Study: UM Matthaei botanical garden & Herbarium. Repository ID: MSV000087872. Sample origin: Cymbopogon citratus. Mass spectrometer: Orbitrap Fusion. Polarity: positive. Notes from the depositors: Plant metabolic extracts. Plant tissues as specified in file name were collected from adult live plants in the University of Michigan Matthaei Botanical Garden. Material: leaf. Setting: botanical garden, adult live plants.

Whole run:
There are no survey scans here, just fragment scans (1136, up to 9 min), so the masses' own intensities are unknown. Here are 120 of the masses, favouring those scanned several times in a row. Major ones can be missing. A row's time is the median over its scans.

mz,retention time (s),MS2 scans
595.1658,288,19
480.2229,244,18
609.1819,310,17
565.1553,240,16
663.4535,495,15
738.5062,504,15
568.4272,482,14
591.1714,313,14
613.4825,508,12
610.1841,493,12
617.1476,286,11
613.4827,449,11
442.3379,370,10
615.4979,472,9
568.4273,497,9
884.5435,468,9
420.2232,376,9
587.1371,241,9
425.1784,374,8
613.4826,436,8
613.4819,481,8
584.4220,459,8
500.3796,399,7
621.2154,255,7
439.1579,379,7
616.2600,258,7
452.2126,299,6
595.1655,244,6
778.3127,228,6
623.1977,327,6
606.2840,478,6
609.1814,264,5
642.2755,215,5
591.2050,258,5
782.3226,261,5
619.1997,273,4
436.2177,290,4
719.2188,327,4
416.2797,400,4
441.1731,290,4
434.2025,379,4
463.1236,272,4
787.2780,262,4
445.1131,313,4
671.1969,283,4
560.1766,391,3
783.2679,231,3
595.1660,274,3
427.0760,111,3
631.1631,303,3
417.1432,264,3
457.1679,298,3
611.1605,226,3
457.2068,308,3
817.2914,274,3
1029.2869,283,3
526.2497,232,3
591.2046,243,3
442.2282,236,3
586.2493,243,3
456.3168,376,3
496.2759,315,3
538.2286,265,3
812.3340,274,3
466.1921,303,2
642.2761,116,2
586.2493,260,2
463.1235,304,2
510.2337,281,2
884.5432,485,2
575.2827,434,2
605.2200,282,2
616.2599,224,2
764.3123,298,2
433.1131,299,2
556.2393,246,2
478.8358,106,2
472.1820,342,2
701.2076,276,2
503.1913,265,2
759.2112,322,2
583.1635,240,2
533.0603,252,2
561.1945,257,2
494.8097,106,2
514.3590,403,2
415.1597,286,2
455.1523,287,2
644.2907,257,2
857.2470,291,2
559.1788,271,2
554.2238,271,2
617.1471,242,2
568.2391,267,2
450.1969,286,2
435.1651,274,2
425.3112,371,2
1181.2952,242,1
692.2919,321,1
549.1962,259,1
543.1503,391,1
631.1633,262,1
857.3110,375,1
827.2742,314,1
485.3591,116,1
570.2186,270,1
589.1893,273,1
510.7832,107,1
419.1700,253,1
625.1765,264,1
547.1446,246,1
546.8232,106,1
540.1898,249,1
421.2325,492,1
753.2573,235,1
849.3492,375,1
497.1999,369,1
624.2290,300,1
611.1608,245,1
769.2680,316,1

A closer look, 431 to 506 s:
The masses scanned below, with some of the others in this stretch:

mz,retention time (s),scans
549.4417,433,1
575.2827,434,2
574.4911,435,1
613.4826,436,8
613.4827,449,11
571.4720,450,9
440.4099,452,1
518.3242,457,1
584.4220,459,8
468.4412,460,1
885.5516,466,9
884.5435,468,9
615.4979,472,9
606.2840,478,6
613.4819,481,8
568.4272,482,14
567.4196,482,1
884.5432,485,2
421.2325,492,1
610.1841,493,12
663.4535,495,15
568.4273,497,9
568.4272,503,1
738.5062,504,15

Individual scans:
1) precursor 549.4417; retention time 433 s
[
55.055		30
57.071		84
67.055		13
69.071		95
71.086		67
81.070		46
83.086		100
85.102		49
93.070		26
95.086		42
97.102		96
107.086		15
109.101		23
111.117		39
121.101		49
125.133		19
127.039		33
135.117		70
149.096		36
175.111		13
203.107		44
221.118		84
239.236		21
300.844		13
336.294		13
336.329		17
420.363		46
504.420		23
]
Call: Precursor loses CH3NO to 504.420. Fragments with one fitting formula: 149.096 C10H13O+, 135.117 C10H15+, 127.039 C6H7O3+, 125.133 C9H17+, 121.101 C9H13+, 111.117 C8H15+, 109.101 C8H13+, 107.086 C8H11+, 97.102 C7H13+, 95.086 C7H11+, 93.070 C7H9+, 85.102 C6H13+, 83.086 C6H11+, 81.070 C6H9+, 71.086 C5H11+, 69.071 C5H9+, 67.055 C5H7+, 57.071 C4H9+, 55.055 C4H7+.

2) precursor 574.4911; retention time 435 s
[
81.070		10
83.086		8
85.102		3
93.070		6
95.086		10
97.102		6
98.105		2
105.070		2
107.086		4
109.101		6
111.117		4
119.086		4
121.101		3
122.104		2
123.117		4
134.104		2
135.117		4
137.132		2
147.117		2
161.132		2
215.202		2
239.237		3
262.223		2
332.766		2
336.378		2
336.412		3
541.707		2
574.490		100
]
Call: Tentative composition C37H65O4+.

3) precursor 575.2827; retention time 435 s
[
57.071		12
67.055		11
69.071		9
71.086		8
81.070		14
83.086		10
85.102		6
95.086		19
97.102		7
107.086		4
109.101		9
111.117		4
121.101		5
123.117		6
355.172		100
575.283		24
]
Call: Tentative composition C29H44NaO10+.
Fragment ions: 575.283: C29H44NaO10+ precursor | 355.172: C16H28NaO7+ | 123.117: C9H15+ | 121.101: C9H13+ | 111.117: C8H15+ | 109.101: C8H13+ | 107.086: C8H11+ | 97.102: C7H13+ | 95.086: C7H11+ | 85.102: C6H13+ | 83.086: C6H11+ | 81.070: C6H9+ | 71.086: C5H11+ | 69.071: C5H9+ | 67.055: C5H7+ | 57.071: C4H9+

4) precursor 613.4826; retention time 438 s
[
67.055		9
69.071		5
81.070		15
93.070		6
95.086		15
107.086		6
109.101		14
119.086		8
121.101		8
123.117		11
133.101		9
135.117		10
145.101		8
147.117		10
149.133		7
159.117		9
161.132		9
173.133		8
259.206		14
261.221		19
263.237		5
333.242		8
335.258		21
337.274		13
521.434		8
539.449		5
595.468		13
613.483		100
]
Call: Composition C39H65O5+; not identified further. Likely class: Glycerolipids.
Fragment ions: 613.483: C39H65O5+ precursor | 539.449: C36H59O3+ | 521.434: C36H57O2+ | 337.274: C21H37O3+ | 335.258: C21H35O3+ | 333.242: C21H33O3+ | 263.237: C18H31O+ | 261.221: C18H29O+ | 259.206: C18H27O+ | 173.133: C13H17+ | 161.132: C12H17+ | 159.117: C12H15+ | 149.133: C11H17+ | 147.117: C11H15+ | 145.101: C11H13+ | 135.117: C10H15+ | 133.101: C10H13+ | 123.117: C9H15+ | 121.101: C9H13+ | 119.086: C9H11+ | 109.101: C8H13+ | 107.086: C8H11+ | 95.086: C7H11+ | 93.070: C7H9+ | 81.070: C6H9+ | 69.071: C5H9+ | 67.055: C5H7+

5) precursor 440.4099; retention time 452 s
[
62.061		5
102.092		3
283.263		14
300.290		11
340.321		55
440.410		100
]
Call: C27H54NO3+; most likely C27H53NO3 as [M+H]+. No structure assigned. Likely class: Fatty Acyls.
Chance of each structure for C27H53NO3 [M+H]+: CCCCCCCCCCCCCCCC(=O)OCCN1C(C)(C)CC(O)CC1(C)C (in silico), p=20% | not listed, p=80%
Fragment ions: 440.410: C27H54NO3+ precursor | 340.321: C21H42NO2+ | 300.290: C18H38NO2+ | 283.263: C18H35O2+ | 102.092: C5H12NO+ | 62.061: C2H8NO+

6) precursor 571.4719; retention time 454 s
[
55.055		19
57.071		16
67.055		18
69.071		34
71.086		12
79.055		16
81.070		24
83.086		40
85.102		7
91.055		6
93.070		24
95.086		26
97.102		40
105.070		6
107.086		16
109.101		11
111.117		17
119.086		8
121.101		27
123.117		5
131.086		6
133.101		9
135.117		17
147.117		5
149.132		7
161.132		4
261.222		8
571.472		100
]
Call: Composition C37H63O4+; not identified further. Likely class: Glycerolipids.
Fragment ions: 571.472: C37H63O4+ precursor | 261.222: C18H29O+ | 161.132: C12H17+ | 149.132: C11H17+ | 147.117: C11H15+ | 135.117: C10H15+ | 133.101: C10H13+ | 131.086: C10H11+ | 123.117: C9H15+ | 121.101: C9H13+ | 119.086: C9H11+ | 111.117: C8H15+ | 109.101: C8H13+ | 107.086: C8H11+ | 105.070: C8H9+ | 97.102: C7H13+ | 95.086: C7H11+ | 93.070: C7H9+ | 91.055: C7H7+ | 85.102: C6H13+ | 83.086: C6H11+ | 81.070: C6H9+ | 79.055: C6H7+ | 71.086: C5H11+ | 69.071: C5H9+ | 67.055: C5H7+ | 57.071: C4H9+ | 55.055: C4H7+

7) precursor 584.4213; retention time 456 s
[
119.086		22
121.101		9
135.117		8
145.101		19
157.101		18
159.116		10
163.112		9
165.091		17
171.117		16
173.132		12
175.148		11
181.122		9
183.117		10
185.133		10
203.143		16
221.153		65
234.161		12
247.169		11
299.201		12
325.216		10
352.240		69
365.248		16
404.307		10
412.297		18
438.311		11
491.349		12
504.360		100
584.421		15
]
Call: Fragments with one fitting formula: 173.132 C13H17+, 171.117 C13H15+, 163.112 C11H15O+, 159.116 C12H15+, 157.101 C12H13+, 145.101 C11H13+, 135.117 C10H15+, 121.101 C9H13+, 119.086 C9H11+. Formula candidates: C38H54N3O2+, score 0.11.

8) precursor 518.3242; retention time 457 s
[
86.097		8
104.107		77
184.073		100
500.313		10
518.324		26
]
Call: lysophosphatidylcholine; LPC 18:3; C26H48NO7P; [M+H]+.
Fragment ions: 518.324: C26H49NO7P+ precursor | 500.313: C26H47NO6P+ | 184.073: C5H15NO4P+ | 104.107: C5H14NO+ | 86.097: C5H12N+

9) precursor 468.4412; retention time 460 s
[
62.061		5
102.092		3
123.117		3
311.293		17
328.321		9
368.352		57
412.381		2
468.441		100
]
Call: Likely CCCCCCCCCCCCCCCCCC(=O)OCCN1C(C)(C)CC(O)CC1(C)C or a close isomer (C29H57NO3, [M+H]+). Likely class: Fatty Acyls.
Fragment ions: 468.441: C29H58NO3+ precursor | 412.381: C25H50NO3+ | 368.352: C23H46NO2+ | 328.321: C20H42NO2+ | 123.117: C9H15+ | 102.092: C5H12NO+ | 62.061: C2H8NO+

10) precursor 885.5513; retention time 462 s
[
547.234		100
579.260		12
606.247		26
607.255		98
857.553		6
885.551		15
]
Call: Tentatively Pheophytin-b, C=Cc1c(C)c2cc3nc(c4c5[nH]c(cc6nc(cc1[nH]2)C(C=O)=C6CC)c(C)c5C(=O)C4C(=O)OC)C(CCC(=O)OCC=C(C)CCCC(C)CCCC(C)CCCC(C)C)C3C or a related isomer (C55H72N4O6, [M+H]+). Likely class: Tetrapyrroles and derivatives.
Fragment ions: 885.551: C55H73N4O6+ precursor | 607.255: C35H35N4O6+ | 606.247: C35H34N4O6+• | 579.260: C34H35N4O5+ | 547.234: C33H31N4O4+

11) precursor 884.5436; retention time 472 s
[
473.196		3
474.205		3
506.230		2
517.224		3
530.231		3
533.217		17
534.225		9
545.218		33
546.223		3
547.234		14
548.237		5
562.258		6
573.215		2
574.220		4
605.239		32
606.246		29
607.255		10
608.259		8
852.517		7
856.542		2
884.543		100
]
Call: Tentative composition C55H71N4O6+. What was isolated is the M+1 isotope of that ion.

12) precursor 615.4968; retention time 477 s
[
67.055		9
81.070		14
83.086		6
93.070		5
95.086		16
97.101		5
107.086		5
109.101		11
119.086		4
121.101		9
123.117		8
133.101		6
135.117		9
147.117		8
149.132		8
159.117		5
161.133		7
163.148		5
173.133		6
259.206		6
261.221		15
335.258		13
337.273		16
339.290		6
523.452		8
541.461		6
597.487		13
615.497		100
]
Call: C39H67O5+; most likely C39H66O5 as [M+H]+. No structure assigned. Likely class: Glycerolipids.
Fragment ions: 615.497: C39H67O5+ precursor | 597.487: C39H65O4+ | 541.461: C36H61O3+ | 523.452: C36H59O2+ | 339.290: C21H39O3+ | 337.273: C21H37O3+ | 335.258: C21H35O3+ | 261.221: C18H29O+ | 259.206: C18H27O+ | 173.133: C13H17+ | 163.148: C12H19+ | 161.133: C12H17+ | 159.117: C12H15+ | 149.132: C11H17+ | 147.117: C11H15+ | 135.117: C10H15+ | 133.101: C10H13+ | 123.117: C9H15+ | 121.101: C9H13+ | 119.086: C9H11+ | 109.101: C8H13+ | 107.086: C8H11+ | 97.101: C7H13+ | 95.086: C7H11+ | 93.070: C7H9+ | 83.086: C6H11+ | 81.070: C6H9+ | 67.055: C5H7+

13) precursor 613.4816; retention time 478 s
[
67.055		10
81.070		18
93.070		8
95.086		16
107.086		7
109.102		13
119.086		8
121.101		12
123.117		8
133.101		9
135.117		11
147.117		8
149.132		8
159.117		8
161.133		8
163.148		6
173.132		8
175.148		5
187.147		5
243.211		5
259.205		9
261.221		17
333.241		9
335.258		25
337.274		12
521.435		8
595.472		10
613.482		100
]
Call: Composition C39H65O5+; not identified further. Likely class: Glycerolipids.
Fragment ions: 613.482: C39H65O5+ precursor | 595.472: C39H63O4+ | 521.435: C36H57O2+ | 337.274: C21H37O3+ | 335.258: C21H35O3+ | 333.241: C21H33O3+ | 261.221: C18H29O+ | 259.205: C18H27O+ | 243.211: C18H27+ | 175.148: C13H19+ | 173.132: C13H17+ | 163.148: C12H19+ | 161.133: C12H17+ | 159.117: C12H15+ | 149.132: C11H17+ | 147.117: C11H15+ | 135.117: C10H15+ | 133.101: C10H13+ | 123.117: C9H15+ | 121.101: C9H13+ | 119.086: C9H11+ | 109.102: C8H13+ | 107.086: C8H11+ | 95.086: C7H11+ | 93.070: C7H9+ | 81.070: C6H9+ | 67.055: C5H7+

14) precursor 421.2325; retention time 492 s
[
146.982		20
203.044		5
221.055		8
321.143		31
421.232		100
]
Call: C18H39NaO7P+; most likely C18H39O7P as [M+Na]+. No structure assigned. Likely class: Organic phosphoric acids and derivatives.
Chance of each structure for C18H39O7P [M+Na]+: Tri(butoxyethyl)phosphate, CCCCOCCOP(=O)(OCCOCCCC)OCCOCCCC, p=17% | not listed, p=83%
Fragment ions: 421.232: C18H39NaO7P+ precursor | 321.143: C12H27NaO6P+ | 221.055: C6H15NaO5P+ | 203.044: C6H13NaO4P+ | 146.982: C2H5NaO4P+

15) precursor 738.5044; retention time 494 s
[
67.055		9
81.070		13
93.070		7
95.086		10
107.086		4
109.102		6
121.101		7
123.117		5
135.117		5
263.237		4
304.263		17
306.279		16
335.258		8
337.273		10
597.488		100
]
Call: Lipid: PE 36:5 (C41H72NO8P, [M+H]+).
Fragment ions: 597.488: C39H65O4+ | 337.273: C21H37O3+ | 335.258: C21H35O3+ | 306.279: C20H36NO+ | 304.263: C20H34NO+ | 263.237: C18H31O+ | 135.117: C10H15+ | 123.117: C9H15+ | 121.101: C9H13+ | 109.102: C8H13+ | 107.086: C8H11+ | 95.086: C7H11+ | 93.070: C7H9+ | 81.070: C6H9+ | 67.055: C5H7+

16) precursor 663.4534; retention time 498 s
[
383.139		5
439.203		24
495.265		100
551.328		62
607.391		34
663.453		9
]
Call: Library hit: Tris(2,4-di-tert-butylphenyl)phosphate; C42H63O4P; [M+H]+; CC(C)(C)c1ccc(OP(=O)(Oc2ccc(C(C)(C)C)cc2C(C)(C)C)Oc2ccc(C(C)(C)C)cc2C(C)(C)C)c(C(C)(C)C)c1. Belongs to Organic acids and derivatives / Organic phosphoric acids and derivatives.
Fragment ions: 663.453: C42H64O4P+ precursor | 607.391: C38H56O4P+ | 551.328: C34H48O4P+ | 495.265: C30H40O4P+ | 439.203: C26H32O4P+ | 383.139: C22H24O4P+

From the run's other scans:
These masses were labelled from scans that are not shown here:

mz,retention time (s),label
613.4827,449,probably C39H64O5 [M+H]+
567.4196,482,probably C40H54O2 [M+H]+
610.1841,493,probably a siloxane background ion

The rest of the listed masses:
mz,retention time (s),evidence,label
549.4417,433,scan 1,unlabelled
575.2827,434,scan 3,tentatively C29H44NaO10+
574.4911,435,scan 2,perhaps an isotope peak of C37H65O4+
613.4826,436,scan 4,C39H65O5+
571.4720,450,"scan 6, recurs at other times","C37H63O4+ (perhaps background, or a peak's tail)"
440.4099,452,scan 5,probably C27H53NO3 [M+H]+
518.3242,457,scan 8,"LPC 18:3, C26H48NO7P [M+H]+"
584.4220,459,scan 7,unlabelled
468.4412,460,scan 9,"likely CCCCCCCCCCCCCCCCCC(=O)OCCN1C(C)(C)CC(O)CC1(C)C or an isomer, C29H57NO3 [M+H]+, usually a lab contaminant"
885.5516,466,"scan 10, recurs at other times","tentatively Pheophytin-b or an isomer, C55H72N4O6 [M+H]+ (perhaps background, or a peak's tail)"
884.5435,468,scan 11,perhaps an isotope peak of C55H71N4O6+
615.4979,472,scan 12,probably C39H66O5 [M+H]+
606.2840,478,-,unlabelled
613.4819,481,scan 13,C39H65O5+
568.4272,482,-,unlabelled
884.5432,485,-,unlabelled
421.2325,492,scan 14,probably C18H39O7P [M+Na]+
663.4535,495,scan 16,"putatively Tris(2,4-di-tert-butylphenyl)phosphate, C42H63O4P [M+H]+, usually a lab contaminant"
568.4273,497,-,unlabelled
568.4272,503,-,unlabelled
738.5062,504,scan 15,"PE 36:5, C41H72NO8P [M+H]+"